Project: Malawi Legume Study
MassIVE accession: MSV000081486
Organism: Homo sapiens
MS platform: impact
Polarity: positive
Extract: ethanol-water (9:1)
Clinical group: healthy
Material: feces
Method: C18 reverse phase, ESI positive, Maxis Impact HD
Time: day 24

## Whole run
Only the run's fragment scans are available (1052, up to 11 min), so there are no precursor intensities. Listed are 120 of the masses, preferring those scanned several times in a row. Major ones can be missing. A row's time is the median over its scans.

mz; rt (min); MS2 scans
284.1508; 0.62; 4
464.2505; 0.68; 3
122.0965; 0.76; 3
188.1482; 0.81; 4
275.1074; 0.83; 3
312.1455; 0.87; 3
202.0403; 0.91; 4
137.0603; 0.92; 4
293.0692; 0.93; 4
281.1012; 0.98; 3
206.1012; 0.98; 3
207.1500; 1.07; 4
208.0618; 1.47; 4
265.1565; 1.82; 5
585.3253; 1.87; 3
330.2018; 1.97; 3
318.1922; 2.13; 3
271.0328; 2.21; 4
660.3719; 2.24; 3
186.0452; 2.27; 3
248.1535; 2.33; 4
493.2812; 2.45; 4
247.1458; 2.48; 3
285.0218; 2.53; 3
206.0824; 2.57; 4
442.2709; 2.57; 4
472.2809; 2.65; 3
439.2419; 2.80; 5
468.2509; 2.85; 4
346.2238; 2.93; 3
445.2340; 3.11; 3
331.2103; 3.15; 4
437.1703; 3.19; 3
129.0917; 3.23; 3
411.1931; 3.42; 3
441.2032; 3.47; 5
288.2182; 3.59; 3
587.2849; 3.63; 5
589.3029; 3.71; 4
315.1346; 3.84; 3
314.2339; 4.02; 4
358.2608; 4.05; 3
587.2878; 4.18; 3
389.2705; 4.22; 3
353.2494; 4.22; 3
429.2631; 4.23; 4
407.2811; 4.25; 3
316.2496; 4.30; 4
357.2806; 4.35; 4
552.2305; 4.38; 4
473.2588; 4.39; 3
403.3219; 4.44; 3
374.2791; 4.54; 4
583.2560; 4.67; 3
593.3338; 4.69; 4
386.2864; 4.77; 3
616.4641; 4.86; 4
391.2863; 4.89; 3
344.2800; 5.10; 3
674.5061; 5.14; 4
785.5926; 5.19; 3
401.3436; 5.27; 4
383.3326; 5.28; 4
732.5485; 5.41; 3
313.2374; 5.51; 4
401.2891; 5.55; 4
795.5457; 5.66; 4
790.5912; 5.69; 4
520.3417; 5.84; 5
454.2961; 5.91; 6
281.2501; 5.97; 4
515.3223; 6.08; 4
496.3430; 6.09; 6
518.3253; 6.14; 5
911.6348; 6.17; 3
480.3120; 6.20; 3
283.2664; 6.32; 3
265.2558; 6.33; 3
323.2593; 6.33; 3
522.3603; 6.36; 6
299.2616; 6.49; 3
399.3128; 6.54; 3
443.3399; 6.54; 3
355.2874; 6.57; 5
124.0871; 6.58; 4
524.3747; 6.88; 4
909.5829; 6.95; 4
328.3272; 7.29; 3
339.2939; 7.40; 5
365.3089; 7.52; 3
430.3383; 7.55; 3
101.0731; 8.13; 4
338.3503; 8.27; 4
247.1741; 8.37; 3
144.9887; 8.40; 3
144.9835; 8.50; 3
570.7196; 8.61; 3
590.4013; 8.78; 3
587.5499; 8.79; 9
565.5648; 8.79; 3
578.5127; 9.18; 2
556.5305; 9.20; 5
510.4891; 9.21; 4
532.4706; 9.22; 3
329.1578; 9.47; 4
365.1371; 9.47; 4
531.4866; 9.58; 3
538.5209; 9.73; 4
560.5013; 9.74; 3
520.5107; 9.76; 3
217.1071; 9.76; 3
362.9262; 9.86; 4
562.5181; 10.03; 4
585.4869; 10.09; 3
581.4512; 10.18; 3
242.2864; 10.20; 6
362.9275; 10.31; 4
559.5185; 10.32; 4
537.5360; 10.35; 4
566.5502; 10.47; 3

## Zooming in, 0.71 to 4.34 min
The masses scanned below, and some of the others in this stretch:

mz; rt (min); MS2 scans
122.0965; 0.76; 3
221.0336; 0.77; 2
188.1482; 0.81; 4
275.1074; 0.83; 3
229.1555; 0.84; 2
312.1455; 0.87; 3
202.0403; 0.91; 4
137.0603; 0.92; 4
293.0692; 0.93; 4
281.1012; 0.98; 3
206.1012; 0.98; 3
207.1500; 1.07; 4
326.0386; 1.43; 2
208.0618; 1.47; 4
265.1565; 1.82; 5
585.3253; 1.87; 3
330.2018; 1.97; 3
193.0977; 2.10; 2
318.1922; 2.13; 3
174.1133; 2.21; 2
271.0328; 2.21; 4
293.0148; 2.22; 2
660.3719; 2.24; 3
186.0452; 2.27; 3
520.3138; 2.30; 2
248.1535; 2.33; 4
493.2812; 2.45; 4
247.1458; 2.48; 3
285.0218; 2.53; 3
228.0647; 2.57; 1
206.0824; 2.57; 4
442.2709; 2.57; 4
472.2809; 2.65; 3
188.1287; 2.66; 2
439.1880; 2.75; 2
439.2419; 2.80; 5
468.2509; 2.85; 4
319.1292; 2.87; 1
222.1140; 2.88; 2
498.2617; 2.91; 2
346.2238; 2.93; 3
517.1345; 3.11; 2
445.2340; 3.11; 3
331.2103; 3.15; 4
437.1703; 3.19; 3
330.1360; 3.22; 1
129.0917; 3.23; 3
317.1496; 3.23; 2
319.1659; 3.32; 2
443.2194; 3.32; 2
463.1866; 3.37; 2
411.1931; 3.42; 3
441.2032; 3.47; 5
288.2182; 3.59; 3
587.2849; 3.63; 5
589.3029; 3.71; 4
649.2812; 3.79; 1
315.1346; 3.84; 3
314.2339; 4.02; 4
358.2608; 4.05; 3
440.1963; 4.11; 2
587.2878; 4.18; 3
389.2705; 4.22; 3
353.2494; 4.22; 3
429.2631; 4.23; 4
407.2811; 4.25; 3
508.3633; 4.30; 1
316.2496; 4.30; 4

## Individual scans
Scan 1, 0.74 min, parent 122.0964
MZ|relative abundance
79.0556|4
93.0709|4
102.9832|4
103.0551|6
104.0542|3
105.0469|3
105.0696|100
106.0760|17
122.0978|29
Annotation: The ion is C8H12N+. (p = 1.00). Likely class: Benzene and substituted derivatives.
Annotated peaks: 122.0978: C8H12N+ (precursor); 105.0696: C8H9+

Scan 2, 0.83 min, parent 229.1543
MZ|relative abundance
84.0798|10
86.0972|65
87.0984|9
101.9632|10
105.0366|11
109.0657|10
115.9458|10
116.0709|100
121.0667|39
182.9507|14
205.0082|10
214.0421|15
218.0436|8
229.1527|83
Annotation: Likely formula C11H20N2O3 ([M+H]+, ion C11H21N2O3+). (p = 0.94). Likely class: Carboxylic acids and derivatives.
Ranked candidates for C11H20N2O3 [M+H]+: H-Ile-Pro-OH, CCC(C)C(N)C(=O)N1CCCC1C(=O)O: 0.10; Leucylproline, CC(C)CC(N)C(=O)N1CCCC1C(=O)O: 0.08; not listed: 0.82
Annotated peaks: 229.1527: C11H21N2O3+ (precursor); 116.0709: C5H10NO2+; 109.0657: C7H9O+; 86.0972: C5H12N+; 84.0798: C5H10N+

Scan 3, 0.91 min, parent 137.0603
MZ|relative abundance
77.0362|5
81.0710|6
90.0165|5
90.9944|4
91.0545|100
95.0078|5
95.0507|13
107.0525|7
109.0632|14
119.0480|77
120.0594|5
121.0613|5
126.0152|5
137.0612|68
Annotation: [M+H]+, C8H8O2, O=C(O)Cc1ccccc1, Phenylacetic acid [level 2] Isomers are not excluded. Compound class: Benzenoids / Benzene and substituted derivatives.
Annotated peaks: 137.0612: C8H9O2+ (precursor); 119.0480: C8H7O+; 91.0545: C7H7+ benzyl/tropylium; 81.0710: C6H9+

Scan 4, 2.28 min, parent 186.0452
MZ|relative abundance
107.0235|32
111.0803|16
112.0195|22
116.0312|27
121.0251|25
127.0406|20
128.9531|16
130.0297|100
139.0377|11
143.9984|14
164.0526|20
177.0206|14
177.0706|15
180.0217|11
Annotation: Mass differences fit C3H6 to 143.9984.

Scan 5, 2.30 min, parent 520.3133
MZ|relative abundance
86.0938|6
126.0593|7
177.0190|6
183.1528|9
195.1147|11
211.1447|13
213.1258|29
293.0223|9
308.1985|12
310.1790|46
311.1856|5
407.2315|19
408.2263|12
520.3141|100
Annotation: Likely formula C26H41N5O6 ([M+H]+, ion C26H42N5O6+). This scan alone may not settle the call. (p = 0.92).
Ranked candidates for C26H41N5O6 [M+H]+: CCC(C)C(N)C(=O)N1CCCC1C(=O)N1CCCC1C(=O)N1CCCC1C(=O)N1CCCC1C(=O)O (in silico): 0.11; CC(C)CC(N)C(=O)N1CCCC1C(=O)N1CCCC1C(=O)N1CCCC1C(=O)N1CCCC1C(=O)O (in silico): 0.07; not listed: 0.82
Annotated peaks: 520.3141: C26H42N5O6+ (precursor); 310.1790: C20H24NO2+; 211.1447: C11H19N2O2+; 177.0190: C9H5O4+

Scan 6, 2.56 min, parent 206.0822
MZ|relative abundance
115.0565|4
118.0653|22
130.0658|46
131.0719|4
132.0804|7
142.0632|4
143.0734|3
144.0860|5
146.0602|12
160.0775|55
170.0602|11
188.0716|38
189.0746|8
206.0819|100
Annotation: [M+H]+, C11H11NO3, OC(=O)C(O)Cc1c[nH]c2ccccc12, Indolelactic acid [level 2]. Compound class: Organoheterocyclic compounds > Indoles and derivatives.
Annotated peaks: 206.0819: C11H12NO3+ (precursor); 188.0716: C11H10NO2+; 170.0602: C11H8NO+; 146.0602: C9H8NO+; 132.0804: C9H10N+; 130.0658: C9H8N+ indolylmethyl (quinolinium); 118.0653: C8H8N+

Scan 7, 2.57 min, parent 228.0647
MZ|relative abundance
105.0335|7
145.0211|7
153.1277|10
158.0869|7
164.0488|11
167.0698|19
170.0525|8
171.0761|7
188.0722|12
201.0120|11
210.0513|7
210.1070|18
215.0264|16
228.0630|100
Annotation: Elutes with scan 6, and together they fit one molecule, C11H11NO3, as [M+H]+ there and [M+Na]+ here. The ion is then C11H11NNaO3+.

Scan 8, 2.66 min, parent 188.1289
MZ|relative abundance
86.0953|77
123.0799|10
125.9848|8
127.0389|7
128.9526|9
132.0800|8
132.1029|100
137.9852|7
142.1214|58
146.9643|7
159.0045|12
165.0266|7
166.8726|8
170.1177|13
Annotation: Likely formula C9H17NO3 ([M+H]+, ion C9H18NO3+). (p = 0.91). Likely class: Carboxylic acids and derivatives. This scan alone may not settle the call.
Annotated peaks: 170.1177: C9H16NO2+; 142.1214: C8H16NO+; 132.1029: C6H14NO2+; 123.0799: C8H11O+; 86.0953: C5H12N+

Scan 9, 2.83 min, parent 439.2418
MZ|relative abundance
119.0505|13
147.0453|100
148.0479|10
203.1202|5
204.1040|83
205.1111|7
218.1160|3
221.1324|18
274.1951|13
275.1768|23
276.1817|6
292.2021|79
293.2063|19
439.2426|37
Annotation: Tentative composition C25H32N3O4+. The selected precursor is its M+1 isotope peak.

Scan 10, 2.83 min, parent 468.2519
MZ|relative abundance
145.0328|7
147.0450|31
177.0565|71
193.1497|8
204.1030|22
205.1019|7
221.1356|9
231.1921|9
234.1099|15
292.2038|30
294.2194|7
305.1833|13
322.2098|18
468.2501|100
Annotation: Likely formula C26H33N3O5 ([M+H]+, ion C26H34N3O5+). (p = 0.79).
Ranked candidates for C26H33N3O5 [M+H]+: COc1cc(C=CC(=O)NCCCCNCCCNC(=O)C=Cc2ccc(O)cc2)ccc1O: 0.15; COc1cc(C=CC(=O)NCCCNCCCCNC(=O)C=Cc2ccc(O)cc2)ccc1O: 0.14; COc1cc(C=CC(=O)N(CCCN)CCCCNC(=O)C=Cc2ccc(O)cc2)ccc1O: 0.05; COc1cc(C=CC(=O)N(CCCCN)CCCNC(=O)C=Cc2ccc(O)cc2)ccc1O: 0.05; not listed: 0.61
Annotated peaks: 468.2501: C26H34N3O5+ (precursor); 322.2098: C17H28N3O3+; 234.1099: C8H16N3O5+; 205.1019: C16H13+; 204.1030: C12H14NO2+; 147.0450: C9H7O2+

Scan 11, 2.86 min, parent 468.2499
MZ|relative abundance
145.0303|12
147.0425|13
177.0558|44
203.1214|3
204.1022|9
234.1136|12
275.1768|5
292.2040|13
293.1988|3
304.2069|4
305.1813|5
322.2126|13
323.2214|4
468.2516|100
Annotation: [M+H]+ of C26H33N3O5; a weak lead is COc1cc(C=CC(=O)NCCCCN(CCCN)C(=O)C=Cc2ccc(O)cc2)ccc1O or something close to it. (p = 0.52). Likely class: Cinnamic acids and derivatives.
Ranked candidates for C26H33N3O5 [M+H]+: COc1cc(C=CC(=O)NCCCCN(CCCN)C(=O)C=Cc2ccc(O)cc2)ccc1O: 0.11; COc1cc(C=CC(=O)NCCCCNCCCNC(=O)C=Cc2ccc(O)cc2)ccc1O: 0.11; COc1cc(C=CC(=O)N(CCCCN)CCCNC(=O)C=Cc2ccc(O)cc2)ccc1O: 0.10; COc1cc(C=CC(=O)NCCCNCCCCNC(=O)C=Cc2ccc(O)cc2)ccc1O: 0.05; not listed: 0.63
Annotated peaks: 468.2516: C26H34N3O5+ (precursor); 322.2126: C17H28N3O3+; 304.2069: C22H26N+; 275.1768: C16H23N2O2+; 234.1136: C13H16NO3+; 204.1022: C12H14NO2+; 177.0558: C10H9O3+

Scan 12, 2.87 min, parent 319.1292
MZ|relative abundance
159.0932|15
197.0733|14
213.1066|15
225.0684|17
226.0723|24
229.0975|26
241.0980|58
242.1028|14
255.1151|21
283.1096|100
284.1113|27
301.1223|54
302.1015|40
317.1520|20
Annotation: Likely formula C16H18N2O5 ([M+H]+, ion C16H19N2O5+). (p = 0.77).
Annotated peaks: 302.1015: C16H16NO5+; 283.1096: C16H15N2O3+; 241.0980: C14H13N2O2+; 229.0975: C13H13N2O2+; 226.0723: C10H12NO5+

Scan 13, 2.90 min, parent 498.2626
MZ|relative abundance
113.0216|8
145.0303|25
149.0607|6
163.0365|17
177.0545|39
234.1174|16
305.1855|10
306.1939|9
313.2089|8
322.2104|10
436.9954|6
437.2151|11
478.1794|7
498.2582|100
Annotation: Likely Di-feruloyl-spermidine, COc1cc(C=CC(=O)NCCCCNCCCNC(=O)C=Cc2ccc(O)c(OC)c2)ccc1O or a close isomer (C27H35N3O6, [M+H]+). (p = 0.73).
Ranked candidates for C27H35N3O6 [M+H]+: Di-feruloyl-spermidine, COc1cc(C=CC(=O)NCCCCNCCCNC(=O)C=Cc2ccc(O)c(OC)c2)ccc1O: 0.45; COc1cc(C=CC(=O)NCCCCN(CCCN)C(=O)C=Cc2ccc(O)c(OC)c2)ccc1O: 0.04; not listed: 0.51
Annotated peaks: 498.2582: C27H36N3O6+ (precursor); 322.2104: C17H28N3O3+; 305.1855: C17H25N2O3+; 177.0545: C10H9O3+; 149.0607: C9H9O2+

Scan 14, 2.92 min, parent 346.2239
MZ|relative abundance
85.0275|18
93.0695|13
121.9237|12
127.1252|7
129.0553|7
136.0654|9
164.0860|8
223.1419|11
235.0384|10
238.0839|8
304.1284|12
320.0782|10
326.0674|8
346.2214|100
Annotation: Tentative composition C17H32NO6+. This scan alone may not settle the call.

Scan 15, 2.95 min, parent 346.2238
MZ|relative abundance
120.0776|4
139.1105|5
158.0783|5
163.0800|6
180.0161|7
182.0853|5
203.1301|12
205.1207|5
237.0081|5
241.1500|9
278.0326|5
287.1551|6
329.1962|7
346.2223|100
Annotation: Tentative composition C17H32NO6+. This scan alone may not settle the call.

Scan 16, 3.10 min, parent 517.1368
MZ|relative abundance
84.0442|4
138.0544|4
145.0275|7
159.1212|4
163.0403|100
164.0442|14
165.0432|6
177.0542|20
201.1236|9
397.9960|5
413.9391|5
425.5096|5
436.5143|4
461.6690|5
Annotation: Likely formula C25H24O12 ([M+H]+, ion C25H25O12+).

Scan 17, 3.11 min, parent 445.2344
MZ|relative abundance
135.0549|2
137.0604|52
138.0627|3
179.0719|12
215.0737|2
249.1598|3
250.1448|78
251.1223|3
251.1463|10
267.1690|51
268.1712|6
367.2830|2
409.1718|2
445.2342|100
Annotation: Tentatively JBIR-94, COc1cc(CCC(=O)NCCCCNC(=O)CCc2ccc(O)c(OC)c2)ccc1O (C24H32N2O6, [M+H]+). (p = 0.65). Likely class: Phenols.
Ranked candidates for C24H32N2O6 [M+H]+: JBIR-94, COc1cc(CCC(=O)NCCCCNC(=O)CCc2ccc(O)c(OC)c2)ccc1O: 0.65; not listed: 0.35
Annotated peaks: 445.2342: C24H33N2O6+ (precursor); 267.1690: C14H23N2O3+; 250.1448: C14H20NO3+; 137.0604: C8H9O2+

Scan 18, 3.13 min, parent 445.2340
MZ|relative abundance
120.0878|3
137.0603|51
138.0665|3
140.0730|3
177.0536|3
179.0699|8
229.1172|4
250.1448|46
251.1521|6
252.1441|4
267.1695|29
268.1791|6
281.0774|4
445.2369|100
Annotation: Tentatively JBIR-94, COc1cc(CCC(=O)NCCCCNC(=O)CCc2ccc(O)c(OC)c2)ccc1O (C24H32N2O6, [M+H]+). (p = 0.58). Likely class: Phenols.
Ranked candidates for C24H32N2O6 [M+H]+: JBIR-94, COc1cc(CCC(=O)NCCCCNC(=O)CCc2ccc(O)c(OC)c2)ccc1O: 0.58; COc1ccc(CCC(=O)NCCCCNC(=O)CCc2ccc(OC)c(O)c2)cc1O (in silico): 0.03; not listed: 0.39
Annotated peaks: 445.2369: C24H33N2O6+ (precursor); 281.0774: C12H13N2O6+; 267.1695: C14H23N2O3+; 252.1441: C10H22NO6+; 250.1448: C14H20NO3+; 229.1172: C10H17N2O4+; 179.0699: C10H11O3+; 177.0536: C10H9O3+; 137.0603: C8H9O2+

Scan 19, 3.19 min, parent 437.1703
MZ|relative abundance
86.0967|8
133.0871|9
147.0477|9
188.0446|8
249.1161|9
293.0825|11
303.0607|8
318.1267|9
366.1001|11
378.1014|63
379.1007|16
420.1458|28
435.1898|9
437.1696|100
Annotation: Tentative composition C24H25N2O6+. This scan alone may not settle the call.

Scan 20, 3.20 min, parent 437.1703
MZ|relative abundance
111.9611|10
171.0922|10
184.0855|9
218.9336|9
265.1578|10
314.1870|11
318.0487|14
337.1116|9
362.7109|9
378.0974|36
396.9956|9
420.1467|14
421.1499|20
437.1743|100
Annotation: Tentative composition C24H25N2O6+. This scan alone may not settle the call.

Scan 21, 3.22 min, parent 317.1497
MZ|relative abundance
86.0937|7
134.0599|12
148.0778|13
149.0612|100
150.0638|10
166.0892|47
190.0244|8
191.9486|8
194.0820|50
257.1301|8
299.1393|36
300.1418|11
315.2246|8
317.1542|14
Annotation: Likely formula C17H20N2O4 ([M+H]+, ion C17H21N2O4+). Some main peaks are unassigned, so the spectrum may be mixed.

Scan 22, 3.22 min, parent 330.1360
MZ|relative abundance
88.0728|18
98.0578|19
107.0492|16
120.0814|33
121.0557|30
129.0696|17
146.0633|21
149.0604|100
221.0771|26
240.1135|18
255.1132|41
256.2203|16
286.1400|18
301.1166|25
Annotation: Low-mass fragments fit 129.0696 C10H9+, 120.0814 C8H10N+.

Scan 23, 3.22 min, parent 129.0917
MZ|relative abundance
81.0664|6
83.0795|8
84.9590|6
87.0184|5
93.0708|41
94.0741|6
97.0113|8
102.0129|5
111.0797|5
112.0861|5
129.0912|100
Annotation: The ion is C7H13O2+. This scan alone may not settle the call.

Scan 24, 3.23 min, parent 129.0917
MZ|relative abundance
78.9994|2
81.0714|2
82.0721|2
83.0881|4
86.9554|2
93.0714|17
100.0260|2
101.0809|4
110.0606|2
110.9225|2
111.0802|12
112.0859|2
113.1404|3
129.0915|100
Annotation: Likely formula C7H12O2 ([M+H]+, ion C7H13O2+).

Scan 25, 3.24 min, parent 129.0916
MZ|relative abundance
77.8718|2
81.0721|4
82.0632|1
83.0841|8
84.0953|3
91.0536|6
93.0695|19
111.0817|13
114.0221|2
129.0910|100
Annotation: The ion is C7H13O2+. This scan alone may not settle the call.

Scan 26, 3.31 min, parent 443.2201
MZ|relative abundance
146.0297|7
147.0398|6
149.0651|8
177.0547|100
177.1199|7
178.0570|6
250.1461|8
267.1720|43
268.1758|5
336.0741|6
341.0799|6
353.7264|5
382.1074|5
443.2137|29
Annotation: Tentative composition C24H31N2O6+. (p = 0.58).
Annotated peaks: 443.2137: C24H31N2O6+ (precursor); 267.1720: C14H23N2O3+; 177.0547: C10H9O3+; 147.0398: C4H7N2O4+

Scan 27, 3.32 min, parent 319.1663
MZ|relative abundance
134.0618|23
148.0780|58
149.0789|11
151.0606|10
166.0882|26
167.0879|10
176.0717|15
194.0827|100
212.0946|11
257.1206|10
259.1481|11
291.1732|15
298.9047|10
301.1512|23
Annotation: Likely formula C17H22N2O4 ([M+H]+, ion C17H23N2O4+).

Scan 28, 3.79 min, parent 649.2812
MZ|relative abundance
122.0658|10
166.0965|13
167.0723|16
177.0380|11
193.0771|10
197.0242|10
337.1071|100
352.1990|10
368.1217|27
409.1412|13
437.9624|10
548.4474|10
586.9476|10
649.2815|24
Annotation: Tentative composition C35H41N2O10+. This scan alone may not settle the call. (p = 0.76).
Annotated peaks: 649.2815: C35H41N2O10+ (precursor); 337.1071: C20H17O5+; 193.0771: C13H9N2+; 177.0380: C6H9O6+

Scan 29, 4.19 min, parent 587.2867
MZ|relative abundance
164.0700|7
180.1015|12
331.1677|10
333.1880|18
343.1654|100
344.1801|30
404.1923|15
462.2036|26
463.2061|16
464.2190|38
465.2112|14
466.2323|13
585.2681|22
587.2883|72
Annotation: Likely formula C33H38N4O6 ([M+H]+, ion C33H39N4O6+). (p = 0.79).
Ranked candidates for C33H38N4O6 [M+H]+: Phycourobilin, C=CC1=C(C)C(CC2=NC(=Cc3[nH]c(CC4NC(=O)C(C)=C4C=C)c(C)c3CCC(=O)O)C(CCC(=O)O)=C2C)NC1=O: 0.35; C=CC1=C(C)C(Cc2[nH]c(C=c3[nH]c(=CC4=NC(=O)C(C)C4=CC)c(C)c3CCC(=O)O)c(CCC(=O)O)c2C)NC1=O: 0.16; not listed: 0.49
Annotated peaks: 587.2883: C33H39N4O6+ (precursor); 466.2323: C26H32N3O5+; 465.2112: C25H29N4O5+; 344.1801: C15H26N3O6+; 343.1654: C19H23N2O4+; 180.1015: C10H14NO2+; 164.0700: C9H10NO2+

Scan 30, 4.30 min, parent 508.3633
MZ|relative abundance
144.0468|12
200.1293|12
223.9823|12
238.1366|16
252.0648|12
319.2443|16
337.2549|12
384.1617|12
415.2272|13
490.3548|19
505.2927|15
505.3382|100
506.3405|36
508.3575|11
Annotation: Tentative composition C29H50NO6+.

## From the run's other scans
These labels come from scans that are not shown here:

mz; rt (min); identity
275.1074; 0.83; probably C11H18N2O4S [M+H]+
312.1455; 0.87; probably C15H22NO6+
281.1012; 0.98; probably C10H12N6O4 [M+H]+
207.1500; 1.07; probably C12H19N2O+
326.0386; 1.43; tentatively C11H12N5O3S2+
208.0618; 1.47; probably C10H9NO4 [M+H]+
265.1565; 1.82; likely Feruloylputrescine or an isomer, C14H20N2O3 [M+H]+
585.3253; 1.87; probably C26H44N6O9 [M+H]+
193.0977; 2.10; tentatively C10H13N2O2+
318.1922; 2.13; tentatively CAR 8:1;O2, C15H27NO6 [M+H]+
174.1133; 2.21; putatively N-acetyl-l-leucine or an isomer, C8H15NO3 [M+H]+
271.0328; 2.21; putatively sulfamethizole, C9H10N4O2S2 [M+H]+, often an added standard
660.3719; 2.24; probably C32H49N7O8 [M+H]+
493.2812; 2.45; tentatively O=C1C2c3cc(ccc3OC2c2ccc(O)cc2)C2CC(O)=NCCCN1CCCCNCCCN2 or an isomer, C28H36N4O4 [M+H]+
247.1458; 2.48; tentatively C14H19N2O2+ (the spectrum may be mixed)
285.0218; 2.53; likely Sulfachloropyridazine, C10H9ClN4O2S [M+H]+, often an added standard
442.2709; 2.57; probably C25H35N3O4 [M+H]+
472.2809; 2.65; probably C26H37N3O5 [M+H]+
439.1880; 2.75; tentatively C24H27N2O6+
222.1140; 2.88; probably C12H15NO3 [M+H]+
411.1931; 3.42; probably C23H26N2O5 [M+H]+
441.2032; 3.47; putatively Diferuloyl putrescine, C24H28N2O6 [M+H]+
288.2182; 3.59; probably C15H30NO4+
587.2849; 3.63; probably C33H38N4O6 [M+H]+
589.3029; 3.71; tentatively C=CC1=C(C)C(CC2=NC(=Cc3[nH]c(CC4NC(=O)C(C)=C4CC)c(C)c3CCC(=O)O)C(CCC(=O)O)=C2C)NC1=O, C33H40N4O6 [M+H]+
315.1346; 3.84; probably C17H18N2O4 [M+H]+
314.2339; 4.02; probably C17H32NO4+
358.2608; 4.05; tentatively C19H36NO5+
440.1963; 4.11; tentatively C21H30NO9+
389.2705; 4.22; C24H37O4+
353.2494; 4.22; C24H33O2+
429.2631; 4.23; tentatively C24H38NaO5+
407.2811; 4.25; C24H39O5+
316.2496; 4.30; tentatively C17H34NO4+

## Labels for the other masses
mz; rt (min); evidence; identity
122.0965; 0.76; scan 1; C8H12N+
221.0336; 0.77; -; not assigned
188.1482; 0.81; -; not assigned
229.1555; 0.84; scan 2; probably C11H20N2O3 [M+H]+
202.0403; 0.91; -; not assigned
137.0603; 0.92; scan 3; putatively Phenylacetic acid, C8H8O2 [M+H]+
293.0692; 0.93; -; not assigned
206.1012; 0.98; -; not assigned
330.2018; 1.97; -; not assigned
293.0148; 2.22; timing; probably [M+Na]+ of the molecule that gives 271.0328 (putatively sulfamethizole), often an added standard
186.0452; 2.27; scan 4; not assigned
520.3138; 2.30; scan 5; probably C26H41N5O6 [M+H]+
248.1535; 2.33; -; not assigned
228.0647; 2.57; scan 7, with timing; probably [M+Na]+ of the molecule that gives 206.0824 (putatively Indolelactic acid)
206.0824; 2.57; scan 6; putatively Indolelactic acid, C11H11NO3 [M+H]+
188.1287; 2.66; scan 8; probably C9H17NO3 [M+H]+
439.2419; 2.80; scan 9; perhaps an isotope peak of C25H32N3O4+
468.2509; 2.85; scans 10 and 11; tentatively COc1cc(C=CC(=O)NCCCCN(CCCN)C(=O)C=Cc2ccc(O)cc2)ccc1O or an isomer, C26H33N3O5 [M+H]+
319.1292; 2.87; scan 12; probably C16H18N2O5 [M+H]+
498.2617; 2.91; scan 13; likely Di-feruloyl-spermidine or an isomer, C27H35N3O6 [M+H]+
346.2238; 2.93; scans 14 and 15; tentatively C17H32NO6+
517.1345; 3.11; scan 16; probably C25H24O12 [M+H]+
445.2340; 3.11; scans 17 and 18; tentatively JBIR-94, C24H32N2O6 [M+H]+
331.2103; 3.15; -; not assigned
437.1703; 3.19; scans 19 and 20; tentatively C24H25N2O6+
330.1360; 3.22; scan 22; not assigned
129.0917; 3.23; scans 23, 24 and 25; probably C7H12O2 [M+H]+
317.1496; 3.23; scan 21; probably C17H20N2O4 [M+H]+ (the spectrum may be mixed)
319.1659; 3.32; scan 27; probably C17H22N2O4 [M+H]+
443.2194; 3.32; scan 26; tentatively C24H31N2O6+
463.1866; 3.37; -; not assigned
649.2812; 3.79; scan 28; tentatively C35H41N2O10+
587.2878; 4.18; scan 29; probably C33H38N4O6 [M+H]+
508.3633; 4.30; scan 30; tentatively C29H50NO6+

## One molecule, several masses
- At 2.21 min, 2 masses probably come from one molecule, putatively sulfamethizole (C9H10N4O2S2), often an added standard: 271.0328 [M+H]+ and 293.0148 [M+Na]+.
- At 2.57 min, 2 masses probably come from one molecule, putatively Indolelactic acid (C11H11NO3): 206.0824 [M+H]+ and 228.0647 [M+Na]+.